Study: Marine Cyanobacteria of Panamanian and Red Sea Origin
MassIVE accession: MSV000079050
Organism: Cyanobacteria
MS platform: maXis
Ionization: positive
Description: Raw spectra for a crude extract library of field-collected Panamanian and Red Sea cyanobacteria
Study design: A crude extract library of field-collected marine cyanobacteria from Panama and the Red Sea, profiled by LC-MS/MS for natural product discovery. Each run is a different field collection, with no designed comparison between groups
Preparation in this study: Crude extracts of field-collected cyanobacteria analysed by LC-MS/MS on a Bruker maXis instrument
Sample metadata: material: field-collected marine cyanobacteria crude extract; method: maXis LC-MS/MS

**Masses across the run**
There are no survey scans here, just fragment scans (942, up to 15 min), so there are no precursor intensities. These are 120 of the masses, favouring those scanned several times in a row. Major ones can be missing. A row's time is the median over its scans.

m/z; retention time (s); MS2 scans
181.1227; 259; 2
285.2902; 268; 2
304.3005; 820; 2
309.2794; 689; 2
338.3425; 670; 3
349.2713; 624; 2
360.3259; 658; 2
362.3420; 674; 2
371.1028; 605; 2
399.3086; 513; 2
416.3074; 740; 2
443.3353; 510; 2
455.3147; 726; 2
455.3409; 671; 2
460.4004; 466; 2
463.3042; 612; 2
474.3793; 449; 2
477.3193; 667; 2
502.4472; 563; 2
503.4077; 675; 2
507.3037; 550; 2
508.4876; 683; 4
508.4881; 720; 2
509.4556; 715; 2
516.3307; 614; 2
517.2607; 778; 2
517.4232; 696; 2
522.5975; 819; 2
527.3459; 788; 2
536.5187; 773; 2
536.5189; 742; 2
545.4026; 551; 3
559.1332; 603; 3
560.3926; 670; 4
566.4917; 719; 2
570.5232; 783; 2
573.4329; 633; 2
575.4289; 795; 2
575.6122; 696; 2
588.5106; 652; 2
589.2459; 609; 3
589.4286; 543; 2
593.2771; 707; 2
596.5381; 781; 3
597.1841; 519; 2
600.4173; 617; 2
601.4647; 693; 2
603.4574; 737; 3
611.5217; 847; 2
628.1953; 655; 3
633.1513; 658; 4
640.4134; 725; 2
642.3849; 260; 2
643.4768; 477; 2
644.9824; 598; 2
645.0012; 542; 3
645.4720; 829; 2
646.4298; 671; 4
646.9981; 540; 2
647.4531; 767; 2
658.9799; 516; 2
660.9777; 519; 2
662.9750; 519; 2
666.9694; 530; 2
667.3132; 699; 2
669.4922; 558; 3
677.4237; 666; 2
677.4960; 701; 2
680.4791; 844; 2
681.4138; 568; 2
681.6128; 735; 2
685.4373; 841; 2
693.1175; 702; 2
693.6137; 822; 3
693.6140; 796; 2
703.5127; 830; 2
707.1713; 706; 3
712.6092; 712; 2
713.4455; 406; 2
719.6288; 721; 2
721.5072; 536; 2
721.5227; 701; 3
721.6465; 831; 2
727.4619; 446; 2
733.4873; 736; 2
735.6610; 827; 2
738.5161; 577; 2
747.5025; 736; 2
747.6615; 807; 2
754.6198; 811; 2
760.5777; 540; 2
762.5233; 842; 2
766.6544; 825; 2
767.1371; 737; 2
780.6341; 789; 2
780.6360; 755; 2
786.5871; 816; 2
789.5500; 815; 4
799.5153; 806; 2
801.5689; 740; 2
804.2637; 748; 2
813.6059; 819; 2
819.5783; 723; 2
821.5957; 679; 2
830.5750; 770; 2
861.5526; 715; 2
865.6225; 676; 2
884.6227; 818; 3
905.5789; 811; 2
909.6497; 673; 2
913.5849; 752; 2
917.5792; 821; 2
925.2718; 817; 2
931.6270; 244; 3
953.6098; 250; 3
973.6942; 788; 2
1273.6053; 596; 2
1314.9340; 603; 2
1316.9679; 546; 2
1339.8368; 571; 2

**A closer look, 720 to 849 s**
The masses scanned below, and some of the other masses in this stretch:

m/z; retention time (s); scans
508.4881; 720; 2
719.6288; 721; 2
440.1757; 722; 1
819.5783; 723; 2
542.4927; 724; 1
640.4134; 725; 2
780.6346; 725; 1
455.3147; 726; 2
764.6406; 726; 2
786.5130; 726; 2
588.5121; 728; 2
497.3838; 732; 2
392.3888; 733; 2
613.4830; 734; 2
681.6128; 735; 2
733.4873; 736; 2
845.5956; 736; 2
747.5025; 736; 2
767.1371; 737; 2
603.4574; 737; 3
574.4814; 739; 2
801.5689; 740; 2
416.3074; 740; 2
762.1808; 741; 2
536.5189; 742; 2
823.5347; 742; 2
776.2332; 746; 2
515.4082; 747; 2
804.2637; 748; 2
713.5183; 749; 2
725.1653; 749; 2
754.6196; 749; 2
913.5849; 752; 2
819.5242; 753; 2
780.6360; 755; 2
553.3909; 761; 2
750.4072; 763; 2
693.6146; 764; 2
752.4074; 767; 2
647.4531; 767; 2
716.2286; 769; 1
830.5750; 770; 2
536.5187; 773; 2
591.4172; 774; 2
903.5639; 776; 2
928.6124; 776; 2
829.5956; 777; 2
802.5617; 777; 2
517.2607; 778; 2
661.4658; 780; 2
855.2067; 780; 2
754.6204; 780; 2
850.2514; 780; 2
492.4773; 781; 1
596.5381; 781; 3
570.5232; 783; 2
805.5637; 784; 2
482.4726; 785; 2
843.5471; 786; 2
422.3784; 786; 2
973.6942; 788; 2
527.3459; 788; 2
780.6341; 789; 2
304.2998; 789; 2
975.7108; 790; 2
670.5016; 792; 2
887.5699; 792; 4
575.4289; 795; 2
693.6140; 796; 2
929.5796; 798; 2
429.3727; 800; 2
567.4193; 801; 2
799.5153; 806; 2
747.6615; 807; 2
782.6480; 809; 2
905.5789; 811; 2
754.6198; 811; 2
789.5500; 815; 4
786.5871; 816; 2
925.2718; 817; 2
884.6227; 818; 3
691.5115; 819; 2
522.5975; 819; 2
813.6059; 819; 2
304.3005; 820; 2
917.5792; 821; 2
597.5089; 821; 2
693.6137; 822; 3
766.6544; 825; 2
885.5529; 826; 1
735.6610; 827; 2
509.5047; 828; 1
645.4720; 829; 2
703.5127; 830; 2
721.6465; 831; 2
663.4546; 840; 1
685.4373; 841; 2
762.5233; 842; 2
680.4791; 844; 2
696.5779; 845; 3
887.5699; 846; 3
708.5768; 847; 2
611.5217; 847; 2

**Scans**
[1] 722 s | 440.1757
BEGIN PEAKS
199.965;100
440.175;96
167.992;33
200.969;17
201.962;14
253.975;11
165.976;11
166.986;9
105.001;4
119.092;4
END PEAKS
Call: Likely formula C22H33NO2S3 ([M+H]+, ion C22H34NO2S3+).

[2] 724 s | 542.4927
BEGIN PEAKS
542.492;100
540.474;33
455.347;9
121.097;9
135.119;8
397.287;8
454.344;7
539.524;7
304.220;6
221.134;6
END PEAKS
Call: Tentative composition C36H64NO2+.

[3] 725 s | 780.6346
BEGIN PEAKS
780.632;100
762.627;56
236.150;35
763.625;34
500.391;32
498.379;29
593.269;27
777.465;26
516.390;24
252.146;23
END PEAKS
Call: Tentatively the lipid HexCer 40:2;O3 (C46H87NO9, [M+H-H2O]+).
Peak formulas, by exact mass:
  m/z 236.150 C10H22NO5+
  m/z 252.146 C10H22NO6+
  m/z 498.379 C28H52NO6+
  m/z 500.391 C28H54NO6+
  m/z 516.390 C28H54NO7+
  m/z 762.627 C46H84NO7+ (loss of H2O)
  m/z 780.632 precursor

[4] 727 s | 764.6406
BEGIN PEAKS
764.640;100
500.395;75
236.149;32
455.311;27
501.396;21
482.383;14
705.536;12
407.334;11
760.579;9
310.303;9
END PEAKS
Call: Tentative composition C46H86NO7+.
Peak formulas, by exact mass:
  m/z 236.149 C10H22NO5+
  m/z 482.383 C28H52NO5+
  m/z 500.395 C28H54NO6+
  m/z 764.640 precursor

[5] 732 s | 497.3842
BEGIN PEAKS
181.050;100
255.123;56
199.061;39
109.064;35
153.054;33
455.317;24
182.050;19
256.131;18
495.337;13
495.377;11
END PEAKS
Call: Likely formula C29H52O6 ([M+H]+, ion C29H53O6+). This scan alone may not settle the call.
Peak formulas, by exact mass:
  m/z 109.064 C7H9O+
  m/z 153.054 C8H9O3+
  m/z 181.050 C9H9O4+
  m/z 199.061 C9H11O5+
  m/z 255.123 C13H19O5+

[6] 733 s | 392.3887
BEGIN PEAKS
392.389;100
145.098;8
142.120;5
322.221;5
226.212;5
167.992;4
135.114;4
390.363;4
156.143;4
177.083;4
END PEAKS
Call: The ion is C26H50NO+. This scan alone may not settle the call.

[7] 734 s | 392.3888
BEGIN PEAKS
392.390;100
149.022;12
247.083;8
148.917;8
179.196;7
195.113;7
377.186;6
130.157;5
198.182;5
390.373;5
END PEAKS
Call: The ion is C26H50NO+. This scan alone may not settle the call.

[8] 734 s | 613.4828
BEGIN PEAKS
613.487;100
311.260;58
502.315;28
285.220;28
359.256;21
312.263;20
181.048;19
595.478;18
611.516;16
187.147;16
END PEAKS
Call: Likely formula C39H64O5 ([M+H]+, ion C39H65O5+). Class: Glycerolipids.
Peak formulas, by exact mass:
  m/z 181.048 C9H9O4+
  m/z 187.147 C14H19+
  m/z 285.220 C20H29O+
  m/z 311.260 C19H35O3+
  m/z 359.256 C23H35O3+
  m/z 595.478 C39H63O4+ (loss of H2O)
  m/z 613.487 precursor

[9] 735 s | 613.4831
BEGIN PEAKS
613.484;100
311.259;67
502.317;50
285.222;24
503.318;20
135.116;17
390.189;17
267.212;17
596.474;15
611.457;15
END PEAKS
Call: Likely formula C39H64O5 ([M+H]+, ion C39H65O5+).

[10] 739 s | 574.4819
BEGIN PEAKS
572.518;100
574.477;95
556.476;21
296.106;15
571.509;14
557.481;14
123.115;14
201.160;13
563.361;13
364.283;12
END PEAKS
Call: Tentative composition C36H64NO4+.

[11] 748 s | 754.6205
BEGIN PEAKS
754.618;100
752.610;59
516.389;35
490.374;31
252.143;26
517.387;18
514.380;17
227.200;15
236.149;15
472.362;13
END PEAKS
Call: Tentative composition C44H84NO8+.
Peak formulas, by exact mass:
  m/z 227.200 C14H27O2+
  m/z 236.149 C10H22NO5+
  m/z 252.143 C10H22NO6+
  m/z 472.362 C26H50NO6+
  m/z 490.374 C26H52NO7+
  m/z 514.380 C28H52NO7+
  m/z 516.389 C28H54NO7+
  m/z 754.618 precursor

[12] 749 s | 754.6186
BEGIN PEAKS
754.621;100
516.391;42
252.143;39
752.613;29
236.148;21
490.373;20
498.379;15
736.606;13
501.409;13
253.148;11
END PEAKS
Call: Tentatively the lipid HexCer 38:2;O2 (C44H83NO8, [M+H]+).
Peak formulas, by exact mass:
  m/z 236.148 C10H22NO5+
  m/z 252.143 C10H22NO6+
  m/z 490.373 C26H52NO7+
  m/z 498.379 C28H52NO6+
  m/z 501.409 C29H57O6+
  m/z 516.391 C28H54NO7+
  m/z 736.606 C44H82NO7+ (loss of H2O)
  m/z 754.621 precursor

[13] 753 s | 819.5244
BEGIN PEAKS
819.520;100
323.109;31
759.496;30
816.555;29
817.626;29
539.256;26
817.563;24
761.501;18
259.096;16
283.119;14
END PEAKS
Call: Tentative composition C44H76NaO12+. This scan alone may not settle the call.

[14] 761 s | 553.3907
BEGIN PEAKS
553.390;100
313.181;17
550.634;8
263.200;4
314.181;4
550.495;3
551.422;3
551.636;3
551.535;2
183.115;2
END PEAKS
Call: Tentative composition C30H58NaO5S+. This scan alone may not settle the call.

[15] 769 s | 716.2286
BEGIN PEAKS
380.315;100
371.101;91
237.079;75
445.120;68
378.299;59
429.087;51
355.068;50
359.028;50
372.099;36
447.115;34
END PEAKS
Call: Reads as siloxane background ion.

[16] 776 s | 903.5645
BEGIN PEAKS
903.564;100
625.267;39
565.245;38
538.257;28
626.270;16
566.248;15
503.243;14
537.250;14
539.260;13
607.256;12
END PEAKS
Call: Tentatively C=Cc1c(C)c2cc3nc(c4c5nc(cc6[nH]c(cc1[nH]2)c(C)c6CC)C(C)=C5C(=O)OC4(O)C(=O)OC)C(CCC(=O)OCC=C(C)CCCC(C)CCCC(C)CCCC(C)C)C3C or a related isomer (C55H74N4O7, [M+H]+). This scan alone may not settle the call.
Peak formulas, by exact mass:
  m/z 537.250 C32H33N4O4+
  m/z 565.245 C33H33N4O5+
  m/z 607.256 C35H35N4O6+
  m/z 625.267 C35H37N4O7+
  m/z 903.564 precursor

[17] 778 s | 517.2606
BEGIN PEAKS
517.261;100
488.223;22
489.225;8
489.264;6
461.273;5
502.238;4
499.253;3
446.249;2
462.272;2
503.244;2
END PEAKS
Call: Tentative composition C33H33N4O2+. Class: Tetrapyrroles and derivatives.
Possible structures for C33H32N4O2 [M+H]+ (probability):
  0.44 C=Cc1c(C)c2cc3nc4c5c6[nH]c(cc7nc(cc1[nH]2)C(C)=C7CC)c(C)c6C(=O)C5=C(O)CCC4C3C
  0.56 not listed
Peak formulas, by exact mass:
  m/z 446.249 C32H32NO+ (loss of CHN3O)
  m/z 461.273 C31H33N4+ (loss of C2O2)
  m/z 489.264 C32H33N4O+ (loss of CO)
  m/z 499.253 C33H31N4O+ (loss of H2O)
  m/z 503.244 C32H31N4O2+ (loss of CH2)
  m/z 517.261 precursor

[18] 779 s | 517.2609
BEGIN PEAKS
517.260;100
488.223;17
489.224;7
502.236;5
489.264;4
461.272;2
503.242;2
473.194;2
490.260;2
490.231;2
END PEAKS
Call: Tentative composition C33H33N4O2+. Class: Tetrapyrroles and derivatives.
Possible structures for C33H32N4O2 [M+H]+ (probability):
  0.44 C=Cc1c(C)c2cc3nc4c5c6[nH]c(cc7nc(cc1[nH]2)C(C)=C7CC)c(C)c6C(=O)C5=C(O)CCC4C3C
  0.56 not listed
Peak formulas, by exact mass:
  m/z 461.272 C31H33N4+ (loss of C2O2)
  m/z 473.194 C30H25N4O2+ (loss of C3H8)
  m/z 489.264 C32H33N4O+ (loss of CO)
  m/z 517.260 precursor

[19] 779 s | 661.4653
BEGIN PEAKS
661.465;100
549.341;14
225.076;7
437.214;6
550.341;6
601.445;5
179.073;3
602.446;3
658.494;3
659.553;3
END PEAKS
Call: Tentative composition C37H66NaO8+.
Peak formulas, by exact mass:
  m/z 437.214 C21H34NaO8+
  m/z 549.341 C29H50NaO8+
  m/z 601.445 C35H62NaO6+ (loss of C2H4O2)
  m/z 661.465 precursor

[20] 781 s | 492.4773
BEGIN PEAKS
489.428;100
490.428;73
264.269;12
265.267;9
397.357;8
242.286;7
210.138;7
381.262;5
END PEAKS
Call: Tentative composition C32H62NO2+. This ion alone may not settle the call. Some main peaks are unassigned, so the spectrum may be mixed.

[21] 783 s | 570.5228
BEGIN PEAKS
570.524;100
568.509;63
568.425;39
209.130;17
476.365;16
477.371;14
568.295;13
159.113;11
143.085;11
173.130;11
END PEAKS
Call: Tentative composition C38H68NO2+.

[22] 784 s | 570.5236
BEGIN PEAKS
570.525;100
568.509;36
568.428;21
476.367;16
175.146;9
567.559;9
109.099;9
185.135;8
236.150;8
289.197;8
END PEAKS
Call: Tentative composition C38H68NO2+.

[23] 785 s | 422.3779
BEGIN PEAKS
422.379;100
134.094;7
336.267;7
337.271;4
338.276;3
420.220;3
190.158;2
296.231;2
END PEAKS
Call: Tentative composition C30H48N+.

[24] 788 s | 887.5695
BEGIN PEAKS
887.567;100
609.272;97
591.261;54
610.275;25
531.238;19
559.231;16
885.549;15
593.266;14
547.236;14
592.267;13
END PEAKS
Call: Tentative composition C55H75N4O6+. Class: Tetrapyrroles and derivatives.
Possible structures for C55H74N4O6 [M+H]+ (probability):
  0.15 Bacteriochlorophyll B, CC=C1c2cc3[nH]c4c(c3C)C(=O)C(C(=O)OC)c4c3nc(cc4[nH]c(cc(n2)C1C)c(C(C)=O)c4C)C(C)C3CCC(=O)OCC=C(C)CCCC(C)CCCC(C)CCCC(C)C
  0.04 C=Cc1c(=CO)c2cc3nc(c4c5nc(cc6[nH]c(cc1[nH]2)c(C)c6CC)=C(C)C5=C(O)C4C(=O)OC)C(CCC(=O)OCC=C(C)CCCC(C)CCCC(C)CCCC(C)C)C3C
  0.03 C=Cc1c(C)c2cc3nc(c4c5[nH]c(cc6nc(cc1[nH]2)C(CO)=C6CC)c(C)c5C(O)=C4C(=O)OC)C(CCC(=O)OCC=C(C)CCCC(C)CCCC(C)CCCC(C)C)C3C
  0.78 not listed
Peak formulas, by exact mass:
  m/z 531.238 C33H31N4O3+
  m/z 547.236 C33H31N4O4+
  m/z 559.231 C34H31N4O4+
  m/z 591.261 C35H35N4O5+
  m/z 609.272 C35H37N4O6+
  m/z 887.567 precursor

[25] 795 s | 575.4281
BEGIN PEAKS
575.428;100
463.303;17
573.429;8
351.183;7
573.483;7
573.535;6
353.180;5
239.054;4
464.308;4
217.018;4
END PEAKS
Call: Tentative composition C33H60NaO6+. This scan alone may not settle the call.

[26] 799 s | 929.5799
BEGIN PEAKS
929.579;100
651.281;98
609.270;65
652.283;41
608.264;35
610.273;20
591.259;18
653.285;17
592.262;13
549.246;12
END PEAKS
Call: Tentative composition C57H77N4O7+.
Peak formulas, by exact mass:
  m/z 549.246 C33H33N4O4+
  m/z 591.259 C35H35N4O5+
  m/z 608.264 C37H38NO7+
  m/z 609.270 C35H37N4O6+
  m/z 651.281 C37H39N4O7+
  m/z 929.579 precursor

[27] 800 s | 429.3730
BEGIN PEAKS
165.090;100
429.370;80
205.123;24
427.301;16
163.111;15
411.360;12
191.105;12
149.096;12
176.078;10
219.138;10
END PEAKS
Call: Likely formula C29H48O2 ([M+H]+, ion C29H49O2+). Class: Prenol lipids.
Possible structures for C29H48O2 [M+H]+ (probability):
  0.25 Cc1c(C)c2c(c(C)c1O)CCC(C)(C=CCC(C)CCCC(C)CCCC(C)C)O2
  0.04 Cc1c(C)c2c(c(C)c1O)CCC(C)(CCCC(C)CCCC(C)CCC1CC1C)O2
  0.03 C=C(C)C(CCC(C)CCCC(C)C)CCC1(C)CCc2c(C)c(O)c(C)c(C)c2O1
  0.68 not listed
Peak formulas, by exact mass:
  m/z 149.096 C10H13O+
  m/z 163.111 C11H15O+
  m/z 165.090 C10H13O2+
  m/z 191.105 C12H15O2+
  m/z 205.123 C13H17O2+
  m/z 219.138 C14H19O2+
  m/z 411.360 C29H47O+ (loss of H2O)
  m/z 429.370 precursor

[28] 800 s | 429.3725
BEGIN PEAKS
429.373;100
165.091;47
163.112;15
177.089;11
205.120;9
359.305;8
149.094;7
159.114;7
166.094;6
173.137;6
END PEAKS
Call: The ion is C29H49O2+.
Peak formulas, by exact mass:
  m/z 163.112 C11H15O+
  m/z 165.091 C10H13O2+
  m/z 177.089 C11H13O2+
  m/z 205.120 C13H17O2+
  m/z 429.373 precursor

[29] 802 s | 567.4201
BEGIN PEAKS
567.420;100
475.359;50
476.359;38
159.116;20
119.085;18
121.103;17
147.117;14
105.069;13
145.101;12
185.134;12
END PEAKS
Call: Tentative composition C40H55O2+. Class: Prenol lipids.
Peak formulas, by exact mass:
  m/z 105.069 C8H9+
  m/z 119.085 C9H11+
  m/z 121.103 C9H13+
  m/z 145.101 C11H13+
  m/z 147.117 C11H15+
  m/z 159.116 C12H15+
  m/z 185.134 C14H17+
  m/z 475.359 C33H47O2+ (loss of C7H8)
  m/z 567.420 precursor

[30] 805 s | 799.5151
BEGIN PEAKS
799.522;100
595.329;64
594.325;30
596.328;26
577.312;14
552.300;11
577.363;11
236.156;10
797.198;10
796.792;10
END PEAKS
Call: Tentative composition C51H67N4O4+.
Possible structures for C51H66N4O4 [M+H]+ (probability):
  0.33 CCCC1=C(C)C2=NC1=CC1=C(CC)C3=C(O)CC(=C4NC(=C(C)C5=NC(=C2)C(C(C)O)=C5C)C(C)C4CCC(=O)OCC=C(C)CCC=C(C)CCC=C(C)C)C3=N1
  0.17 CCC1=C2C=C3N=C(C=C4N=C(C=C5NC(=C6CC(O)=C1C6=N2)C(CCC(=O)OCC=C(C)CCC=C(C)CCC=C(C)C)C5C)C(C)=C4C(C)O)C(C)=C3CC(C)C
  0.10 CC(C)=CCCC(C)=CCCC(C)=CCOC(=O)CCC1C2=C3CC(O)=C4C3=NC(=C4C)C=C3N=C(C=C4N=C(C(C)=C4C(C)O)C(C)=C(N2)C1C)C(C)=C3CC(C)C
  0.40 not listed
Peak formulas, by exact mass:
  m/z 552.300 C38H38N3O+
  m/z 596.328 C40H42N3O2+
  m/z 799.522 precursor

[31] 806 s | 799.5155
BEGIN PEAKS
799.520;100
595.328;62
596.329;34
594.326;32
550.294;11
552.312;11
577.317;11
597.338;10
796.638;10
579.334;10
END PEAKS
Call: Tentative composition C51H67N4O4+. Class: Tetrapyrroles and derivatives.
Possible structures for C51H66N4O4 [M+H]+ (probability):
  0.33 CCCC1=C(C)C2=NC1=CC1=C(CC)C3=C(O)CC(=C4NC(=C(C)C5=NC(=C2)C(C(C)O)=C5C)C(C)C4CCC(=O)OCC=C(C)CCC=C(C)CCC=C(C)C)C3=N1
  0.17 CCC1=C2C=C3N=C(C=C4N=C(C=C5NC(=C6CC(O)=C1C6=N2)C(CCC(=O)OCC=C(C)CCC=C(C)CCC=C(C)C)C5C)C(C)=C4C(C)O)C(C)=C3CC(C)C
  0.10 CC(C)=CCCC(C)=CCCC(C)=CCOC(=O)CCC1C2=C3CC(O)=C4C3=NC(=C4C)C=C3N=C(C=C4N=C(C(C)=C4C(C)O)C(C)=C(N2)C1C)C(C)=C3CC(C)C
  0.40 not listed
Peak formulas, by exact mass:
  m/z 550.294 C36H40NO4+
  m/z 552.312 C36H42NO4+
  m/z 577.317 C36H41N4O3+
  m/z 596.329 C40H42N3O2+
  m/z 799.520 precursor

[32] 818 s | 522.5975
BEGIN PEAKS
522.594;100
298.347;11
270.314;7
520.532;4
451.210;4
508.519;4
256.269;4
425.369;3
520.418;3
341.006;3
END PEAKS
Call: Tentative composition C36H76N+.

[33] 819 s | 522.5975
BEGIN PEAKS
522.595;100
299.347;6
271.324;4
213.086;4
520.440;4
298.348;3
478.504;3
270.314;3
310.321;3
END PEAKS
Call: Tentative composition C36H76N+.

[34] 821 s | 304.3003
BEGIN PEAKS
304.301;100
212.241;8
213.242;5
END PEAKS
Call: Tentative composition C21H38N+. This scan alone may not settle the call.

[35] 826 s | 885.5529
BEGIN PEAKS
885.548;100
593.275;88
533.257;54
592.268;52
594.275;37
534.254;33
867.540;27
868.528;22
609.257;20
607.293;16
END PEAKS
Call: Tentative composition C55H73N4O6+.
Peak formulas, by exact mass:
  m/z 533.257 C33H33N4O3+
  m/z 592.268 C37H38NO6+
  m/z 593.275 C35H37N4O5+
  m/z 607.293 C36H39N4O5+
  m/z 867.540 C55H71N4O5+ (loss of H2O)
  m/z 868.528 C55H70N3O6+ (loss of NH3)
  m/z 885.548 precursor

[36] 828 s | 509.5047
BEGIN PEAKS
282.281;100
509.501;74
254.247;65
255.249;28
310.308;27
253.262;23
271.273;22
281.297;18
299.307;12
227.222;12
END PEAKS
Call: Likely formula C32H64N2O2 ([M+H]+, ion C32H65N2O2+). Class: Fatty Acyls.
Possible structures for C32H64N2O2 [M+H]+ (probability):
  0.50 N-[2-(tetradecanoylamino)ethyl]hexadecanamide, CCCCCCCCCCCCCCCC(=O)NCCNC(=O)CCCCCCCCCCCCC
  0.50 not listed
Peak formulas, by exact mass:
  m/z 253.262 C16H33N2+
  m/z 254.247 C16H32NO+
  m/z 271.273 C16H35N2O+
  m/z 281.297 C18H37N2+
  m/z 282.281 C18H36NO+
  m/z 299.307 C18H39N2O+
  m/z 310.308 C20H40NO+
  m/z 509.501 precursor

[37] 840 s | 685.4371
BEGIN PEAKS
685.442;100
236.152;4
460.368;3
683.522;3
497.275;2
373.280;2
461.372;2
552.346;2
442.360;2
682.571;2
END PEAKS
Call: Likely Tris(2,4-di-tert-butylphenyl)phosphate, CC(C)(C)c1ccc(OP(=O)(Oc2ccc(C(C)(C)C)cc2C(C)(C)C)Oc2ccc(C(C)(C)C)cc2C(C)(C)C)c(C(C)(C)C)c1 (C42H63O4P, [M+Na]+). This ion alone may not settle the call.
Peak formulas, by exact mass:
  m/z 373.280 C19H43NaO3P+
  m/z 497.275 C28H43NaO4P+
  m/z 685.442 precursor

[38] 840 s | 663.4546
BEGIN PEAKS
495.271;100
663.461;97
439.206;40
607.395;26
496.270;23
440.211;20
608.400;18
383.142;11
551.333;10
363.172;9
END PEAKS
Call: Comes out with scan 37, and the two masses fit one molecule, C42H63O4P, as [M+Na]+ there and [M+H]+ here. Likely Tris(2,4-di-tert-butylphenyl)phosphate, CC(C)(C)c1ccc(OP(=O)(Oc2ccc(C(C)(C)C)cc2C(C)(C)C)Oc2ccc(C(C)(C)C)cc2C(C)(C)C)c(C(C)(C)C)c1 (C42H63O4P, [M+H]+).
Possible structures for C42H63O4P [M+H]+ (probability):
  0.82 Tris(2,4-di-tert-butylphenyl)phosphate, CC(C)(C)c1ccc(OP(=O)(Oc2ccc(C(C)(C)C)cc2C(C)(C)C)Oc2ccc(C(C)(C)C)cc2C(C)(C)C)c(C(C)(C)C)c1
  0.18 not listed
Peak formulas, by exact mass:
  m/z 383.142 C22H24O4P+
  m/z 439.206 C26H32O4P+
  m/z 495.271 C30H40O4P+
  m/z 551.333 C34H48O4P+
  m/z 607.395 C38H56O4P+ (loss of C4H8)
  m/z 663.461 precursor

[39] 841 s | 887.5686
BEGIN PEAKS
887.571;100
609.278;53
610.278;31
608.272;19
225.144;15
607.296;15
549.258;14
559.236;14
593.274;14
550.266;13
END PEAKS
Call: Tentative composition C55H75N4O6+.
Possible structures for C55H74N4O6 [M+H]+ (probability):
  0.15 Bacteriochlorophyll B, CC=C1c2cc3[nH]c4c(c3C)C(=O)C(C(=O)OC)c4c3nc(cc4[nH]c(cc(n2)C1C)c(C(C)=O)c4C)C(C)C3CCC(=O)OCC=C(C)CCCC(C)CCCC(C)CCCC(C)C
  0.05 C=Cc1c2[nH]c(c1C)C=C1NC(=C3c4[nH]c(c(C)c4C(=O)C3C(=O)OC)C=c3[nH]c(c(C=O)c3CC)=C2)C(CCC(=O)OCC=C(C)CCCC(C)CCCC(C)CCCC(C)C)C1C
  0.04 C=Cc1c(=CO)c2cc3nc(c4c5nc(cc6[nH]c(cc1[nH]2)c(C)c6CC)=C(C)C5=C(O)C4C(=O)OC)C(CCC(=O)OCC=C(C)CCCC(C)CCCC(C)CCCC(C)C)C3C
  0.76 not listed
Peak formulas, by exact mass:
  m/z 225.144 C8H21N2O5+
  m/z 549.258 C36H37O5+
  m/z 559.236 C34H31N4O4+
  m/z 593.274 C35H37N4O5+
  m/z 607.296 C36H39N4O5+
  m/z 608.272 C36H38N3O6+
  m/z 609.278 C35H37N4O6+
  m/z 887.571 precursor

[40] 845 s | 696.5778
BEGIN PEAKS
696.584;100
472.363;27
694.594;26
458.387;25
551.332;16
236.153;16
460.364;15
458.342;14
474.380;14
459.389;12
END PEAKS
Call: Tentative composition C41H78NO7+.

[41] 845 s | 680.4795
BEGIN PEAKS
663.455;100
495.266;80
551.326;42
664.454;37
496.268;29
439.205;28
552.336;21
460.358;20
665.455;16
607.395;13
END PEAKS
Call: Comes out with scan 37, and together they fit one molecule, C42H63O4P, as [M+Na]+ there and [M+NH4]+ here. So this ion is probably C42H67NO4P+.
Peak formulas, by exact mass:
  m/z 439.205 C26H32O4P+
  m/z 495.266 C30H40O4P+
  m/z 551.326 C34H48O4P+
  m/z 607.395 C38H56O4P+ (loss of C4H11N)
  m/z 663.455 C42H64O4P+ (loss of NH3)
  m/z 664.454 C41H63NO4P+ (loss of CH4)

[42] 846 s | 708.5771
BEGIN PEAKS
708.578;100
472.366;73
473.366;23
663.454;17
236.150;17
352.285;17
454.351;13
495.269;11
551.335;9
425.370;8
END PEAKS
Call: Tentative composition C42H78NO7+.
Peak formulas, by exact mass:
  m/z 236.150 C10H22NO5+
  m/z 352.285 C21H38NO3+
  m/z 454.351 C26H48NO5+
  m/z 472.366 C26H50NO6+
  m/z 708.578 precursor

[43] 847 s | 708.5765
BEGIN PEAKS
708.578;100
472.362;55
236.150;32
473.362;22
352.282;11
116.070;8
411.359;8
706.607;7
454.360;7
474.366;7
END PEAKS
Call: Tentative composition C42H78NO7+.
Peak formulas, by exact mass:
  m/z 116.070 C5H10NO2+
  m/z 236.150 C10H22NO5+
  m/z 352.282 C21H38NO3+
  m/z 472.362 C26H50NO6+
  m/z 708.578 precursor

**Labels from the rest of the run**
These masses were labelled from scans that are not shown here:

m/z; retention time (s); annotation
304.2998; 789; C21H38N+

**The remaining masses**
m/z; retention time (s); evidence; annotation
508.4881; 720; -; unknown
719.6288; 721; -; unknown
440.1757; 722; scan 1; probably C22H33NO2S3 [M+H]+
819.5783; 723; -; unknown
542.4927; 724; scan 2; tentatively C36H64NO2+
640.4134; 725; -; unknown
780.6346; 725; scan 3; tentatively HexCer 40:2;O3, C46H87NO9 [M+H-H2O]+
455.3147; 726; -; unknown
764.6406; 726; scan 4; tentatively C46H86NO7+
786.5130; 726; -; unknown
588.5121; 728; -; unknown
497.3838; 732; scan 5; probably C29H52O6 [M+H]+
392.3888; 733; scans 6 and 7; probably C26H50NO+
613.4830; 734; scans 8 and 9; probably C39H64O5 [M+H]+
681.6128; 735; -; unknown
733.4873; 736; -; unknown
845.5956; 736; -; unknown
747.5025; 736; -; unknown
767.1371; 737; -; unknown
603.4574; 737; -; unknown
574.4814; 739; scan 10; tentatively C36H64NO4+
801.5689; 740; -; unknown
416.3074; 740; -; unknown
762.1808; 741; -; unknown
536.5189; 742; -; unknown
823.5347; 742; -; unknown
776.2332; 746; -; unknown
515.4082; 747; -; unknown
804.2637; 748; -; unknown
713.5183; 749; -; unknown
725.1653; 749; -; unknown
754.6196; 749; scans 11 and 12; tentatively HexCer 38:2;O2, C44H83NO8 [M+H]+
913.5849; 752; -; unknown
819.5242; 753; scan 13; tentatively C44H76NaO12+
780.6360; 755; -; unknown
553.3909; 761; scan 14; tentatively C30H58NaO5S+
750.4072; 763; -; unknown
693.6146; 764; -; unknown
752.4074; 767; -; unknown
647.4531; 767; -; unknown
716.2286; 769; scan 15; probably a siloxane background ion
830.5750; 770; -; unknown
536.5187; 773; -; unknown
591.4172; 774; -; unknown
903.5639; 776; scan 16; tentatively C=Cc1c(C)c2cc3nc(c4c5nc(cc6[nH]c(cc1[nH]2)c(C)c6CC)C(C)=C5C(=O)OC4(O)C(=O)OC)C(CCC(=O)OCC=C(C)CCCC(C)CCCC(C)CCCC(C)C)C3C or an isomer, C55H74N4O7 [M+H]+
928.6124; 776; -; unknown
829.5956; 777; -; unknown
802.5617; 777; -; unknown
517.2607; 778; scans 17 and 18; tentatively C33H33N4O2+
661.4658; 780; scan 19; tentatively C37H66NaO8+
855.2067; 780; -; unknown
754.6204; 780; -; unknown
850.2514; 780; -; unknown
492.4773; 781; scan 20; tentatively C32H62NO2+ (the spectrum may be mixed)
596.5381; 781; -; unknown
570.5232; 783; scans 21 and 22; tentatively C38H68NO2+
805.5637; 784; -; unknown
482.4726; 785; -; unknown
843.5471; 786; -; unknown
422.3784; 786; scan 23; tentatively C30H48N+
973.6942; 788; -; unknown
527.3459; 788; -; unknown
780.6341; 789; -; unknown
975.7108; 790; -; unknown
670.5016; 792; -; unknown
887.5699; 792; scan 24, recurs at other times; tentatively C55H75N4O6+ (perhaps background, or a peak's tail)
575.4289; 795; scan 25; tentatively C33H60NaO6+
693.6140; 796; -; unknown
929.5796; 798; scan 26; tentatively C57H77N4O7+
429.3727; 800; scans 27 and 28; probably C29H48O2 [M+H]+
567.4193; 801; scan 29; tentatively C40H55O2+
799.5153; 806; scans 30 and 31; tentatively C51H67N4O4+
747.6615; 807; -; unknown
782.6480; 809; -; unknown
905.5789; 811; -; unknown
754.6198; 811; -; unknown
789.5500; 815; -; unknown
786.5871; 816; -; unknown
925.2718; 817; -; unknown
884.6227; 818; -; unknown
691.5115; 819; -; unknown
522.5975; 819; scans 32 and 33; tentatively C36H76N+
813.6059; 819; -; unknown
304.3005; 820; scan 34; tentatively C21H38N+
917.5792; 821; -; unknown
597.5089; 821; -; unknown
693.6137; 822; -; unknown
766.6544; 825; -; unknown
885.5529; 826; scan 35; tentatively C55H73N4O6+
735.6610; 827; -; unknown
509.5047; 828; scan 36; probably C32H64N2O2 [M+H]+
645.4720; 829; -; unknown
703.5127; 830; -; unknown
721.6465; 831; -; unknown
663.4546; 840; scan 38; likely Tris(2,4-di-tert-butylphenyl)phosphate, C42H63O4P [M+H]+, usually a lab contaminant
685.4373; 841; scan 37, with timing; probably [M+Na]+ of the molecule that gives 663.4546 (likely Tris(2,4-di-tert-butylphenyl)phosphate), usually a lab contaminant
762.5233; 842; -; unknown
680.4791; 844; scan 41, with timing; probably [M+NH4]+ of the molecule that gives 663.4546 (likely Tris(2,4-di-tert-butylphenyl)phosphate), usually a lab contaminant
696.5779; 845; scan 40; tentatively C41H78NO7+
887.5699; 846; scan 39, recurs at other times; tentatively C55H75N4O6+ (perhaps background, or a peak's tail)
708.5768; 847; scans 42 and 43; tentatively C42H78NO7+
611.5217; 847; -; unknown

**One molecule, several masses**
- At 840 s, 3 masses probably come from one molecule, likely Tris(2,4-di-tert-butylphenyl)phosphate (C42H63O4P), usually a lab contaminant: 663.4546 [M+H]+, 685.4373 [M+Na]+ and 680.4791 [M+NH4]+.